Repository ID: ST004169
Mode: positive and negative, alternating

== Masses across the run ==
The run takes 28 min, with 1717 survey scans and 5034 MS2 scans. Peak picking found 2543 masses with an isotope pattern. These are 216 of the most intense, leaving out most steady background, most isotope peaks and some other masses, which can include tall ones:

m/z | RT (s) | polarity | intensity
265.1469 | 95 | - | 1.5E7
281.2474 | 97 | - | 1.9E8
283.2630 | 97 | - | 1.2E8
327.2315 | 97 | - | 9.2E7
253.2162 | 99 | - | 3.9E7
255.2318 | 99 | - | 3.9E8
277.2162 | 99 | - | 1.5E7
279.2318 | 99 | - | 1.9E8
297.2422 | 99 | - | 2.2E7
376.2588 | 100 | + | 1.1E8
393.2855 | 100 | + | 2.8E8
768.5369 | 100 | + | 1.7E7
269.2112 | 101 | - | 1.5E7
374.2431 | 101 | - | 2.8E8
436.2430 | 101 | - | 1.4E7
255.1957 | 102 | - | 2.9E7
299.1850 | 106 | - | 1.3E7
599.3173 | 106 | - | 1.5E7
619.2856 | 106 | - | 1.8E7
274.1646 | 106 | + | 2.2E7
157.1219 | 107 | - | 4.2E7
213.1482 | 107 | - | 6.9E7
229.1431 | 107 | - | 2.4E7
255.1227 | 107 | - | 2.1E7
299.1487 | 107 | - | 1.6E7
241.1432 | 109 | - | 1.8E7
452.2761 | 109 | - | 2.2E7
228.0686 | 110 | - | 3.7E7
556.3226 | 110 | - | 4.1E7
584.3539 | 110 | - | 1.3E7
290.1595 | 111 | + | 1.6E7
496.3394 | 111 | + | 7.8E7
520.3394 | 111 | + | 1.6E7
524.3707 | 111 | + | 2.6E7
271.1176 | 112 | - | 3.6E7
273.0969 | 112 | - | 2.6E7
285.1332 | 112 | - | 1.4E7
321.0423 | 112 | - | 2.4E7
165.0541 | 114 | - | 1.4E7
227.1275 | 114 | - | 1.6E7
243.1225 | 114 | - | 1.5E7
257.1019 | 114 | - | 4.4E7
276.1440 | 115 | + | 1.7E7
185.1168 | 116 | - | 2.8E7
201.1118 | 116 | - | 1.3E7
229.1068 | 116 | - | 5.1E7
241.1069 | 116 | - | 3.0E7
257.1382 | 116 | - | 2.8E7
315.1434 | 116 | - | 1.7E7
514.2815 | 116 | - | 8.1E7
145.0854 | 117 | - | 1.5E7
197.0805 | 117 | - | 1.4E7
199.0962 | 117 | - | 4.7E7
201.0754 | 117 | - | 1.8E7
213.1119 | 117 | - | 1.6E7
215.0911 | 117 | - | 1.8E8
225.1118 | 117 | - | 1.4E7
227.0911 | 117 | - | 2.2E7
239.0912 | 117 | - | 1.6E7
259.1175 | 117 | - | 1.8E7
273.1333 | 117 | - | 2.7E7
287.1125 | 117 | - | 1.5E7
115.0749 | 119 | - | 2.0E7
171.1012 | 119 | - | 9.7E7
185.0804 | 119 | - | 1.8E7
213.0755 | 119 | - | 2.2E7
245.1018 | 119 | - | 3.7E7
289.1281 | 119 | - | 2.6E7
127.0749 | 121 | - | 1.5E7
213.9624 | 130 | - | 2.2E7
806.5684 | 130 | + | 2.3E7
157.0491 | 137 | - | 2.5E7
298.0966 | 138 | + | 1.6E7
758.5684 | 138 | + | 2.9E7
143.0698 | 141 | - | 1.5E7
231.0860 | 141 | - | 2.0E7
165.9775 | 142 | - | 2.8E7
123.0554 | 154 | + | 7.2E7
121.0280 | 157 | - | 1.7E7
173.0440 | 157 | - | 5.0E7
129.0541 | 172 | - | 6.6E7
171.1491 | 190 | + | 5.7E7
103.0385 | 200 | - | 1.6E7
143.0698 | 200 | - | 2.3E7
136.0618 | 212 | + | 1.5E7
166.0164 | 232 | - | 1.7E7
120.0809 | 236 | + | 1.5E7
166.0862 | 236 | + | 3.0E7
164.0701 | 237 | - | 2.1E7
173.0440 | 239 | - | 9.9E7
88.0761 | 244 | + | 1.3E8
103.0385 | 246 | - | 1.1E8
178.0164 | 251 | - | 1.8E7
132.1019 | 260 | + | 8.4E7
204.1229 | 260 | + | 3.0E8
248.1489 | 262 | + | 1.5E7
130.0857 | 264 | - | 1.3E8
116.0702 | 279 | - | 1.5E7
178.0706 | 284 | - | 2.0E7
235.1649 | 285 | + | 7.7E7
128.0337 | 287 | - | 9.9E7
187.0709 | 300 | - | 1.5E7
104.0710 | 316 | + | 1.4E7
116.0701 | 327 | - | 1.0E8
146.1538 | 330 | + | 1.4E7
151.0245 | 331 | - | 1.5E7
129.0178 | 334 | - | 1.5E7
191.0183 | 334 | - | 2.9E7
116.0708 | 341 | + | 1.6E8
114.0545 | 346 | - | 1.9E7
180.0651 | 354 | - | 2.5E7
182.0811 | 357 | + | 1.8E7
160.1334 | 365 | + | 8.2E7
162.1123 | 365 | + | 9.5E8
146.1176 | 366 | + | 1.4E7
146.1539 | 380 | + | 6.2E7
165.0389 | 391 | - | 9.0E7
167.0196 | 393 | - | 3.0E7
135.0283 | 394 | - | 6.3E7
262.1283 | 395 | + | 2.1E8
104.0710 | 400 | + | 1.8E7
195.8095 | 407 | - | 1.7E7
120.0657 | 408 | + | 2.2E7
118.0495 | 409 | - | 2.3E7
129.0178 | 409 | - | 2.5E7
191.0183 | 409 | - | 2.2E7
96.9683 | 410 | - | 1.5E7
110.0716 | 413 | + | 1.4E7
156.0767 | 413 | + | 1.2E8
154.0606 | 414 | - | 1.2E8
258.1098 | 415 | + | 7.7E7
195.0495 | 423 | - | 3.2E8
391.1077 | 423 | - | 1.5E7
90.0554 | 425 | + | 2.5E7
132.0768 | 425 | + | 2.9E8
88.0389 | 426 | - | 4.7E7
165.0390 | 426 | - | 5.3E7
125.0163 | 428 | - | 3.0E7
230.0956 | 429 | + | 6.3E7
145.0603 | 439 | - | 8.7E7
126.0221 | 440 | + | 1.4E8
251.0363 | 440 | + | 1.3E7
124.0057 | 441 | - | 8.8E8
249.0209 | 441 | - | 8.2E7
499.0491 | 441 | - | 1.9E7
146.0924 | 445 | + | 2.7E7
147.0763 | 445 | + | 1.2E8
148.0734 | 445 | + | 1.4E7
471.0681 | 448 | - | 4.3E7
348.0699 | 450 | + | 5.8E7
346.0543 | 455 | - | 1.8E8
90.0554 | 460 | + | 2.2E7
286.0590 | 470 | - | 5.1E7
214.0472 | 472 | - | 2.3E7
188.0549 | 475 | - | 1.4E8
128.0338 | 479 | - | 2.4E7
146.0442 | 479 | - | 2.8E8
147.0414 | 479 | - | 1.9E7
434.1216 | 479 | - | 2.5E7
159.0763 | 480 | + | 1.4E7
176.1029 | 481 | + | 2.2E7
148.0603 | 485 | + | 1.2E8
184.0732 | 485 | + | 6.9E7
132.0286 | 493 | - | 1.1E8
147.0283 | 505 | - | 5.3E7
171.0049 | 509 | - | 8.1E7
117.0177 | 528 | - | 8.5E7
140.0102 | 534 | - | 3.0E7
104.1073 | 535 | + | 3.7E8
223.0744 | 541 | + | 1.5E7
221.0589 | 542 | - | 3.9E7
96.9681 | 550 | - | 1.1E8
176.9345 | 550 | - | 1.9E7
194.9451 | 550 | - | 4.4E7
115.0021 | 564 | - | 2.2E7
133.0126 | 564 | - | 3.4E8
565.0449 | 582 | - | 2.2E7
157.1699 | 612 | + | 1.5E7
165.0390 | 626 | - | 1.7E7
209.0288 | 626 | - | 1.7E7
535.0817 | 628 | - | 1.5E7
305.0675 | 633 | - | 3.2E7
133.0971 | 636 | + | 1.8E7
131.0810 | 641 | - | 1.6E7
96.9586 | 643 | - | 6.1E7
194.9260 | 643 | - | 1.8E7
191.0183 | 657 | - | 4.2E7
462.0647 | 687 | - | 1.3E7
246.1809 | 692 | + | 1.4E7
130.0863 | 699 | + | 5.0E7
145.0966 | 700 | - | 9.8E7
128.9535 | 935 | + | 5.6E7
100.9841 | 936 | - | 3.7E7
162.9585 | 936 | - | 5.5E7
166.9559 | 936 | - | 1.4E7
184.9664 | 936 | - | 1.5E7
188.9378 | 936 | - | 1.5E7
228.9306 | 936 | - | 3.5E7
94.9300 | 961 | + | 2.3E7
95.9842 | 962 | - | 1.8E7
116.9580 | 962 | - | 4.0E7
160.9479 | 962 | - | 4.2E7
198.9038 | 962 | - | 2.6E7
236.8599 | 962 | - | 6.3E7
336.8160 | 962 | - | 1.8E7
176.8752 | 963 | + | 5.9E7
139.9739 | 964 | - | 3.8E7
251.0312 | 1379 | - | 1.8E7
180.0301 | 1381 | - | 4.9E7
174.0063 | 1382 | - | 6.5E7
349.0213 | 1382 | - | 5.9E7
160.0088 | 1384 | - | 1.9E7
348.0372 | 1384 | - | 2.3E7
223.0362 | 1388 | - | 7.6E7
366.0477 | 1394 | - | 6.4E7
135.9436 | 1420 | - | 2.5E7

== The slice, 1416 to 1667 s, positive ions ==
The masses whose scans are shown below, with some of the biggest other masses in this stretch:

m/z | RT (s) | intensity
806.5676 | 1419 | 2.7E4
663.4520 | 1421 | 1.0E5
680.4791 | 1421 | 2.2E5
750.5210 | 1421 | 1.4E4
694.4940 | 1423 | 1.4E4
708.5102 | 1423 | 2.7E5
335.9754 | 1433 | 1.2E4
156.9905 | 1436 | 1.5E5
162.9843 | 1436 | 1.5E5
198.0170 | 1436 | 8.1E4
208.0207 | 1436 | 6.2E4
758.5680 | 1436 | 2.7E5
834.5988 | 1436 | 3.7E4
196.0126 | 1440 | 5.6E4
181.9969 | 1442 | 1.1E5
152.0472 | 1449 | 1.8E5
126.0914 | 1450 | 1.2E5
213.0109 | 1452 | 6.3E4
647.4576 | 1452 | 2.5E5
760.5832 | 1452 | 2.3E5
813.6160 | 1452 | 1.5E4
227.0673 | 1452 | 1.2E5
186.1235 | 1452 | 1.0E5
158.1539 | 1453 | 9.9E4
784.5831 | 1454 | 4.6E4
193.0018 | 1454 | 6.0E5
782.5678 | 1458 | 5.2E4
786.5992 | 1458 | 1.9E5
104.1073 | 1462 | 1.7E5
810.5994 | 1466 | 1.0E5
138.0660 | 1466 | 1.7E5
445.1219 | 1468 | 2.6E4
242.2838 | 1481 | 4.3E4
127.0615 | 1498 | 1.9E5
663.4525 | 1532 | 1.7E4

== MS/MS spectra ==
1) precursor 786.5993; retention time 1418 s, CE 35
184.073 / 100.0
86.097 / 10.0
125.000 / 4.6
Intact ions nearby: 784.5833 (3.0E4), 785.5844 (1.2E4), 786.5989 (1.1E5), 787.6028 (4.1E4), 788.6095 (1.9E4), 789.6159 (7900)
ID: Fragments: 184.073 C5H15NO4P+, 125.000 C2H6O4P+, 86.097 C5H12N+. Lipid: PC 36:2 (C44H84NO8P, [M+H]+).

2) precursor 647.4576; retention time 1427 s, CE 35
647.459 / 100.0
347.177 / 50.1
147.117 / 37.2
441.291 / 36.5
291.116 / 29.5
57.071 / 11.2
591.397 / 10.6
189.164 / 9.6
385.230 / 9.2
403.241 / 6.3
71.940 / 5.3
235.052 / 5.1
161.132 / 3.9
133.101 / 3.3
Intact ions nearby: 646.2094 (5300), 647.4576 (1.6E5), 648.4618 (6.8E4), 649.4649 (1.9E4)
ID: [M+H]+ of C42H63O3P; best candidate, uncertain: Irgafos 168, CC(C)(C)c1ccc(OP(Oc2ccc(C(C)(C)C)cc2C(C)(C)C)Oc2ccc(C(C)(C)C)cc2C(C)(C)C)c(C(C)(C)C)c1. Class: Benzene and substituted derivatives.
Possible structures for C42H63O3P [M+H]+ (probability):
Irgafos 168, CC(C)(C)c1ccc(OP(Oc2ccc(C(C)(C)C)cc2C(C)(C)C)Oc2ccc(C(C)(C)C)cc2C(C)(C)C)c(C(C)(C)C)c1 62%
tris(3,5-ditert-butylphenyl) phosphite, CC(C)(C)c1cc(OP(Oc2cc(C(C)(C)C)cc(C(C)(C)C)c2)Oc2cc(C(C)(C)C)cc(C(C)(C)C)c2)cc(C(C)(C)C)c1 4%
other 34%

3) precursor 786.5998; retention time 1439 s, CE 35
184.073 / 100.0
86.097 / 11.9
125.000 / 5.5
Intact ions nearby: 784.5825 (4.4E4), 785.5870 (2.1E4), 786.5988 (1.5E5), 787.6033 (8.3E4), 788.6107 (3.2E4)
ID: PC 36:2, C44H84NO8P, [M+H]+; phosphatidylcholine by its class-specific fragments.

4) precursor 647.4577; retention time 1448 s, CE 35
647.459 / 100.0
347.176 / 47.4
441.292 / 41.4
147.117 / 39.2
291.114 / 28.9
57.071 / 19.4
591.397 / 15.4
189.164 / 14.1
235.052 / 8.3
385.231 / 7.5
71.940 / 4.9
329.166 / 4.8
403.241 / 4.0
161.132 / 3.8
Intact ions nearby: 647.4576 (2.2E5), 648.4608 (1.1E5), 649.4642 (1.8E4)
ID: Peaks explained: 591.397 C38H56O3P+, 147.117 C11H15+, 57.071 C4H9+. [M+H]+ of C42H63O3P; best candidate, uncertain: Irgafos 168, CC(C)(C)c1ccc(OP(Oc2ccc(C(C)(C)C)cc2C(C)(C)C)Oc2ccc(C(C)(C)C)cc2C(C)(C)C)c(C(C)(C)C)c1. Class: Benzene and substituted derivatives.
Possible structures for C42H63O3P [M+H]+ (probability):
Irgafos 168, CC(C)(C)c1ccc(OP(Oc2ccc(C(C)(C)C)cc2C(C)(C)C)Oc2ccc(C(C)(C)C)cc2C(C)(C)C)c(C(C)(C)C)c1 62%
tris(3,5-ditert-butylphenyl) phosphite, CC(C)(C)c1cc(OP(Oc2cc(C(C)(C)C)cc(C(C)(C)C)c2)Oc2cc(C(C)(C)C)cc(C(C)(C)C)c2)cc(C(C)(C)C)c1 4%
other 34%

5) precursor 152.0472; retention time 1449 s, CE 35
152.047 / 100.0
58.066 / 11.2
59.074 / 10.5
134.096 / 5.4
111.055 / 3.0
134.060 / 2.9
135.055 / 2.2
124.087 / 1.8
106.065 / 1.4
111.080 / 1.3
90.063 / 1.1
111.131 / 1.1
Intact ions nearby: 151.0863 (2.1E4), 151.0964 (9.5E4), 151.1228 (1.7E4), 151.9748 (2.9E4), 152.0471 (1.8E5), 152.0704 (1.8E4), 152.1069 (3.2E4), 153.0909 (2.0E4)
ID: [M+K]+ of C6H11NO; best candidate, uncertain: Caprolactam, OC1=NCCCCC1. This ion alone may not settle the call.

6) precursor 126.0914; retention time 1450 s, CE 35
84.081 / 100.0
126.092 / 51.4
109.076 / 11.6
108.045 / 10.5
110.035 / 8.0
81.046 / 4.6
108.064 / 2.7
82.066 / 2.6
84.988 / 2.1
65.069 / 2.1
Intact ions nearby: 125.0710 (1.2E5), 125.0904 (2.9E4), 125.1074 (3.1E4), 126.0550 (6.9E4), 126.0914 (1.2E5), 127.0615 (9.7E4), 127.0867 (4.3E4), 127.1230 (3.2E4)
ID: Tentative composition C7H12NO+. The spectrum may be mixed.

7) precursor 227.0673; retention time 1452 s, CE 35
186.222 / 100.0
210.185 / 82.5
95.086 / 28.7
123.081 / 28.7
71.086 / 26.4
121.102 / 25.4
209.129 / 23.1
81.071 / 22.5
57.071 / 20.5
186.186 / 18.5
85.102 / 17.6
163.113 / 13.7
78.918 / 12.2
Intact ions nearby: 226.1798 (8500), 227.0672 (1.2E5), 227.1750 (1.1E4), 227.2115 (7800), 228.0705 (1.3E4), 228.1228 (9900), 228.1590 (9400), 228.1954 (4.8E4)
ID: Low-mass fragments fit 85.102 C6H13+, 81.071 C6H9+, 71.086 C5H11+, 57.071 C4H9+.

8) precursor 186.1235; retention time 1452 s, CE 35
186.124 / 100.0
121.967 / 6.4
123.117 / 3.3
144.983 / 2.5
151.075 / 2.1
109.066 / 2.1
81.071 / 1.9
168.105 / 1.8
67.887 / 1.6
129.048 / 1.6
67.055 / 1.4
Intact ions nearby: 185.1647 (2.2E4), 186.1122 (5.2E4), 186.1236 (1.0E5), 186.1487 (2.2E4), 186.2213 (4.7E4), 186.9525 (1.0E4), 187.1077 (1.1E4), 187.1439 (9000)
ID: Low-mass fragments fit 81.071 C6H9+, 67.055 C5H7+. The spectrum may be mixed.

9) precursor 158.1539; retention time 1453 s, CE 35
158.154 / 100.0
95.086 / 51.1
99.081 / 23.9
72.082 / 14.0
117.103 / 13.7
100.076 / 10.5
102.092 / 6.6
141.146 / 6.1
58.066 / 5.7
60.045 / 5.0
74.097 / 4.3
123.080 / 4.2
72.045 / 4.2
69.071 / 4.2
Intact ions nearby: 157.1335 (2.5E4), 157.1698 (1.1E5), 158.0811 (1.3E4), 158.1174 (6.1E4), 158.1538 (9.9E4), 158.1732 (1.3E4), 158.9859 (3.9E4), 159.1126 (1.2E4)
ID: Peaks explained: 99.081 C6H11O+, 95.086 C7H11+. C9H20NO+; most likely C9H19NO as [M+H]+. No structure assigned. The spectrum may be mixed.

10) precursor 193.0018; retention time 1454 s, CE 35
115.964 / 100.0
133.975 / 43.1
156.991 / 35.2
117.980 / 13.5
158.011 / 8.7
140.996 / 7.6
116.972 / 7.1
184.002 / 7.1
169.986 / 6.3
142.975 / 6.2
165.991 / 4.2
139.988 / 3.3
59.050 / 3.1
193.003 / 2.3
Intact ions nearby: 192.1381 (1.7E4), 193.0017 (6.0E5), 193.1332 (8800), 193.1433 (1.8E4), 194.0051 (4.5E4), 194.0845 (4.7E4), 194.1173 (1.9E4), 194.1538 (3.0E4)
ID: Reads as inorganic or metal-containing ion.

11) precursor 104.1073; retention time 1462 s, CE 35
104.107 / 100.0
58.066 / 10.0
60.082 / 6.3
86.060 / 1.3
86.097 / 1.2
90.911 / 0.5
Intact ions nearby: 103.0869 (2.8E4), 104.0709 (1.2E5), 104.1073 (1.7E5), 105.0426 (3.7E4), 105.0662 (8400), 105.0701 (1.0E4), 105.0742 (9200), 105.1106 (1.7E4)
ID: Fragment formulas: 86.097 C5H12N+, 60.082 C3H10N+, 58.066 C3H8N+. Ion formula C5H14NO+; adduct and structure open. Class: Organonitrogen compounds.

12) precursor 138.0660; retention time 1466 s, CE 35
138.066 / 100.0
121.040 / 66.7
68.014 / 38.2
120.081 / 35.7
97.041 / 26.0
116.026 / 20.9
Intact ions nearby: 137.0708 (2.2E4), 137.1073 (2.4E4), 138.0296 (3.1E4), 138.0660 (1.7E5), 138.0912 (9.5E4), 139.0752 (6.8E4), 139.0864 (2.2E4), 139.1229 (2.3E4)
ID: Assigned ions: 121.040 C6H5N2O+, 97.041 C4H5N2O+, 68.014 C3H2NO+. Ion formula C6H8N3O+; adduct and structure open.

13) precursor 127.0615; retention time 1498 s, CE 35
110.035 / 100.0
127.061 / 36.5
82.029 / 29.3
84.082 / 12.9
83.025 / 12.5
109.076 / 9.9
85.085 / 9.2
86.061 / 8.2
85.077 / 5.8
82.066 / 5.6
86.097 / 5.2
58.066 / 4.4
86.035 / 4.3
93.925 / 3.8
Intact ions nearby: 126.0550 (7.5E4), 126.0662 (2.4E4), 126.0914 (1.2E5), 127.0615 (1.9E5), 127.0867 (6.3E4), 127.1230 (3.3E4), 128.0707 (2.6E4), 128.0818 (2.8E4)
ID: Peaks explained: 110.035 C4H4N3O+, 83.025 C3H3N2O+. C4H7N4O+; most likely C4H6N4O as [M+H]+. No structure assigned.
Possible structures for C4H6N4O [M+H]+ (probability):
5-Aminoimidazole-4-carboxamide, NC(=O)c1nc[nH]c1N 25%
other 75%

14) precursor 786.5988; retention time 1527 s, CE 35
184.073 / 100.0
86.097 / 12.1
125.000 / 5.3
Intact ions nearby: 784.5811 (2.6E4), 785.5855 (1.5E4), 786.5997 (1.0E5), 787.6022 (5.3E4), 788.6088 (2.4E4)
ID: Peaks explained: 184.073 C5H15NO4P+, 125.000 C2H6O4P+, 86.097 C5H12N+. PC 36:2, C44H84NO8P, [M+H]+; phosphatidylcholine by its class-specific fragments.

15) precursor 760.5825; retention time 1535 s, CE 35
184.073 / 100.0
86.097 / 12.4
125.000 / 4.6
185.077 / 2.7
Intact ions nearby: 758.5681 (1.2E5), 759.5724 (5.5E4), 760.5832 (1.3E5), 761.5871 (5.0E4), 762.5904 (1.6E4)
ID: Assigned product ions: 184.073 C5H15NO4P+, 86.097 C5H12N+. Level 3: PC 34:1 | C42H82NO8P | [M+H]+.

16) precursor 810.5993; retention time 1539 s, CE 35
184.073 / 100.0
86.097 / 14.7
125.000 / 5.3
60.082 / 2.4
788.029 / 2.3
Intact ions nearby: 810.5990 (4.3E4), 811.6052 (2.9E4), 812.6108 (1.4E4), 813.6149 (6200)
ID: [M+H]+ of PC 38:4, C46H84NO8P (rule-based lipid annotation).

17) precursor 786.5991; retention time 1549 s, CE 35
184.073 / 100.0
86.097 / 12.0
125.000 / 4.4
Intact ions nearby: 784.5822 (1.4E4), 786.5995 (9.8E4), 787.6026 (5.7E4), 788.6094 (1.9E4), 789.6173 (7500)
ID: Assigned product ions: 184.073 C5H15NO4P+, 86.097 C5H12N+. Fragments are those of a phosphatidylcholine. Mass fits PC 36:2, C44H84NO8P, as [M+H]+. Only the total of carbons and double bonds is known.

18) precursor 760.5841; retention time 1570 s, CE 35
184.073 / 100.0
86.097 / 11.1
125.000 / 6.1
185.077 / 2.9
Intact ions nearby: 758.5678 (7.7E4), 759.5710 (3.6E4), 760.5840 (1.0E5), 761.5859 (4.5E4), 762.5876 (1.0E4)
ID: Assigned ions: 184.073 C5H15NO4P+, 125.000 C2H6O4P+, 86.097 C5H12N+. Level 3: PC 34:1 | C42H82NO8P | [M+H]+.

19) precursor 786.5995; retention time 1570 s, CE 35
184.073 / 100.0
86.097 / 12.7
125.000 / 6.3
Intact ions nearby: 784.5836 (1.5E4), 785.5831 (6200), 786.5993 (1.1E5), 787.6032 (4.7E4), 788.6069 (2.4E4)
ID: Assigned ions: 184.073 C5H15NO4P+, 86.097 C5H12N+. Fragments are those of a phosphatidylcholine. Mass fits PC 36:2, C44H84NO8P, as [M+H]+.

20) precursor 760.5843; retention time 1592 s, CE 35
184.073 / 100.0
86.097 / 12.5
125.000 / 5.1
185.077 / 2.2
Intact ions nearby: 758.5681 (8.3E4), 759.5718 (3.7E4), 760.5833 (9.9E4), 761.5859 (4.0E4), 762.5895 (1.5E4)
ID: Peaks explained: 184.073 C5H15NO4P+, 125.000 C2H6O4P+, 86.097 C5H12N+. Fragments are those of a phosphatidylcholine. Mass fits PC 34:1, C42H82NO8P, as [M+H]+. Only the total of carbons and double bonds is known.

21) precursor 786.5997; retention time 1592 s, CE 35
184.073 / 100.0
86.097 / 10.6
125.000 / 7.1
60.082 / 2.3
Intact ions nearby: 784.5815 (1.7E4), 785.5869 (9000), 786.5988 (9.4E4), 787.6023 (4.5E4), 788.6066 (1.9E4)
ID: Lipid: PC 36:2 (C44H84NO8P, [M+H]+).

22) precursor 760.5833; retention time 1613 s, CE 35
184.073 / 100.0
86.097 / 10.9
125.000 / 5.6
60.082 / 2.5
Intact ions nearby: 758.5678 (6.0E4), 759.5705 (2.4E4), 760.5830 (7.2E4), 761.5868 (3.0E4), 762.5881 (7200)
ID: Assigned ions: 184.073 C5H15NO4P+, 86.097 C5H12N+. PC 34:1, C42H82NO8P, [M+H]+; phosphatidylcholine by its class-specific fragments.

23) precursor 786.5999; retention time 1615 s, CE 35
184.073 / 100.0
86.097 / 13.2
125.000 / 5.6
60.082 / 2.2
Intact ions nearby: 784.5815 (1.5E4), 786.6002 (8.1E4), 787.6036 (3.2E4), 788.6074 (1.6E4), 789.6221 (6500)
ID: Fragment formulas: 184.073 C5H15NO4P+, 125.000 C2H6O4P+, 86.097 C5H12N+. Lipid: PC 36:2 (C44H84NO8P, [M+H]+).

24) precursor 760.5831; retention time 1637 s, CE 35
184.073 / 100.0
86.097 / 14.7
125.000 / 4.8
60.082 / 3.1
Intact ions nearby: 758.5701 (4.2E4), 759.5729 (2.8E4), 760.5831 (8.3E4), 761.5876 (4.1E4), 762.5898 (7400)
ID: Peaks explained: 184.073 C5H15NO4P+, 125.000 C2H6O4P+, 86.097 C5H12N+. phosphatidylcholine; PC 34:1; C42H82NO8P; [M+H]+. Only the total of carbons and double bonds is known.

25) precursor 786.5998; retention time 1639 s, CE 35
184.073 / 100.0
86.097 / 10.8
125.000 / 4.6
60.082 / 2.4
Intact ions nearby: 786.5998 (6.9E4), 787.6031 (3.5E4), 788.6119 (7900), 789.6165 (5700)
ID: Fragments: 184.073 C5H15NO4P+, 125.000 C2H6O4P+, 86.097 C5H12N+. Fragments are those of a phosphatidylcholine. Mass fits PC 36:2, C44H84NO8P, as [M+H]+.

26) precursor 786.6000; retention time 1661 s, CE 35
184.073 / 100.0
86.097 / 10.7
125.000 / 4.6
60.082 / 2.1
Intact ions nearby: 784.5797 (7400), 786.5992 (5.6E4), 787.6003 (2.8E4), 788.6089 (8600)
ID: Assigned product ions: 184.073 C5H15NO4P+, 86.097 C5H12N+. Fragments are those of a phosphatidylcholine. Mass fits PC 36:2, C44H84NO8P, as [M+H]+. Sum composition; the individual chains are not resolved.

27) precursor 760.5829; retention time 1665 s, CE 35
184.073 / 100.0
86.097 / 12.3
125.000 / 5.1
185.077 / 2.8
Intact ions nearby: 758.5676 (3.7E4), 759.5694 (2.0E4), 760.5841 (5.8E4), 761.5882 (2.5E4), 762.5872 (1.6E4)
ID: Fragments: 184.073 C5H15NO4P+, 125.000 C2H6O4P+, 86.097 C5H12N+. phosphatidylcholine; PC 34:1; C42H82NO8P; [M+H]+.

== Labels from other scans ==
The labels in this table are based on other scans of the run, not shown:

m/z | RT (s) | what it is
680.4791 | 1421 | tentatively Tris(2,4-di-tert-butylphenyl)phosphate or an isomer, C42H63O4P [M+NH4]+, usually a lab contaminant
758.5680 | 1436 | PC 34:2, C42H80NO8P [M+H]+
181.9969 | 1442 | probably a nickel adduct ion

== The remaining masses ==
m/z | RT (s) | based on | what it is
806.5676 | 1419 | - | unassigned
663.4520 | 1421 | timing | probably [M+H]+ of the molecule that gives 680.4791 (tentatively Tris(2,4-di-tert-butylphenyl)phosphate or an isomer), usually a lab contaminant
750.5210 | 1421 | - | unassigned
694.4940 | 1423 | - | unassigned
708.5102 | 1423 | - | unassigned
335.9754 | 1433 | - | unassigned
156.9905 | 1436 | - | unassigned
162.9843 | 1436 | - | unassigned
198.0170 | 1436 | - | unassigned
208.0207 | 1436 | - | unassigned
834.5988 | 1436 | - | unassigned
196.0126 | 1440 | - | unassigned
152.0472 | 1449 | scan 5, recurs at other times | tentatively Caprolactam, C6H11NO [M+K]+, usually a lab contaminant (perhaps background, or a peak's tail)
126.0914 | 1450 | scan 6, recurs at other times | tentatively C7H12NO+ (the spectrum may be mixed) (perhaps background, or a peak's tail)
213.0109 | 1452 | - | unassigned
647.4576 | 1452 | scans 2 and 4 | tentatively Irgafos 168, C42H63O3P [M+H]+, usually a lab contaminant
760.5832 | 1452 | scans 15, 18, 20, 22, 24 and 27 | PC 34:1, C42H82NO8P [M+H]+
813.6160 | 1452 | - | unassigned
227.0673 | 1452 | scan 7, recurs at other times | unassigned (perhaps background, or a peak's tail)
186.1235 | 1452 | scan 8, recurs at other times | unassigned (perhaps background, or a peak's tail)
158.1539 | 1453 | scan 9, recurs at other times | probably C9H19NO [M+H]+ (the spectrum may be mixed) (perhaps background, or a peak's tail)
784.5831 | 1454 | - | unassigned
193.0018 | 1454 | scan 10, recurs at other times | probably an inorganic or metal-containing ion (perhaps background, or a peak's tail)
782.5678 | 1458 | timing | probably [M+Na]+ of the molecule that gives 760.5832 (PC 34:1)
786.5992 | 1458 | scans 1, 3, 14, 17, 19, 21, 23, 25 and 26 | PC 36:2, C44H84NO8P [M+H]+
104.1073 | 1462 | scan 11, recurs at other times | C5H14NO+ (perhaps background, or a peak's tail)
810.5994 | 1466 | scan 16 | PC 38:4, C46H84NO8P [M+H]+
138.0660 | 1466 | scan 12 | C6H8N3O+
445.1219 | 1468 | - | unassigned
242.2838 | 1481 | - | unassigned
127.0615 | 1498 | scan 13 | probably C4H6N4O [M+H]+
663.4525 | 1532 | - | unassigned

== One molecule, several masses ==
- At 1421 s, 2 masses probably come from one molecule, tentatively Tris(2,4-di-tert-butylphenyl)phosphate or an isomer (C42H63O4P), usually a lab contaminant: 680.4791 [M+NH4]+ and 663.4520 [M+H]+.
- At 1452 s, 2 masses probably come from one molecule, PC 34:1 (C42H82NO8P): 760.5832 [M+H]+ and 782.5678 [M+Na]+.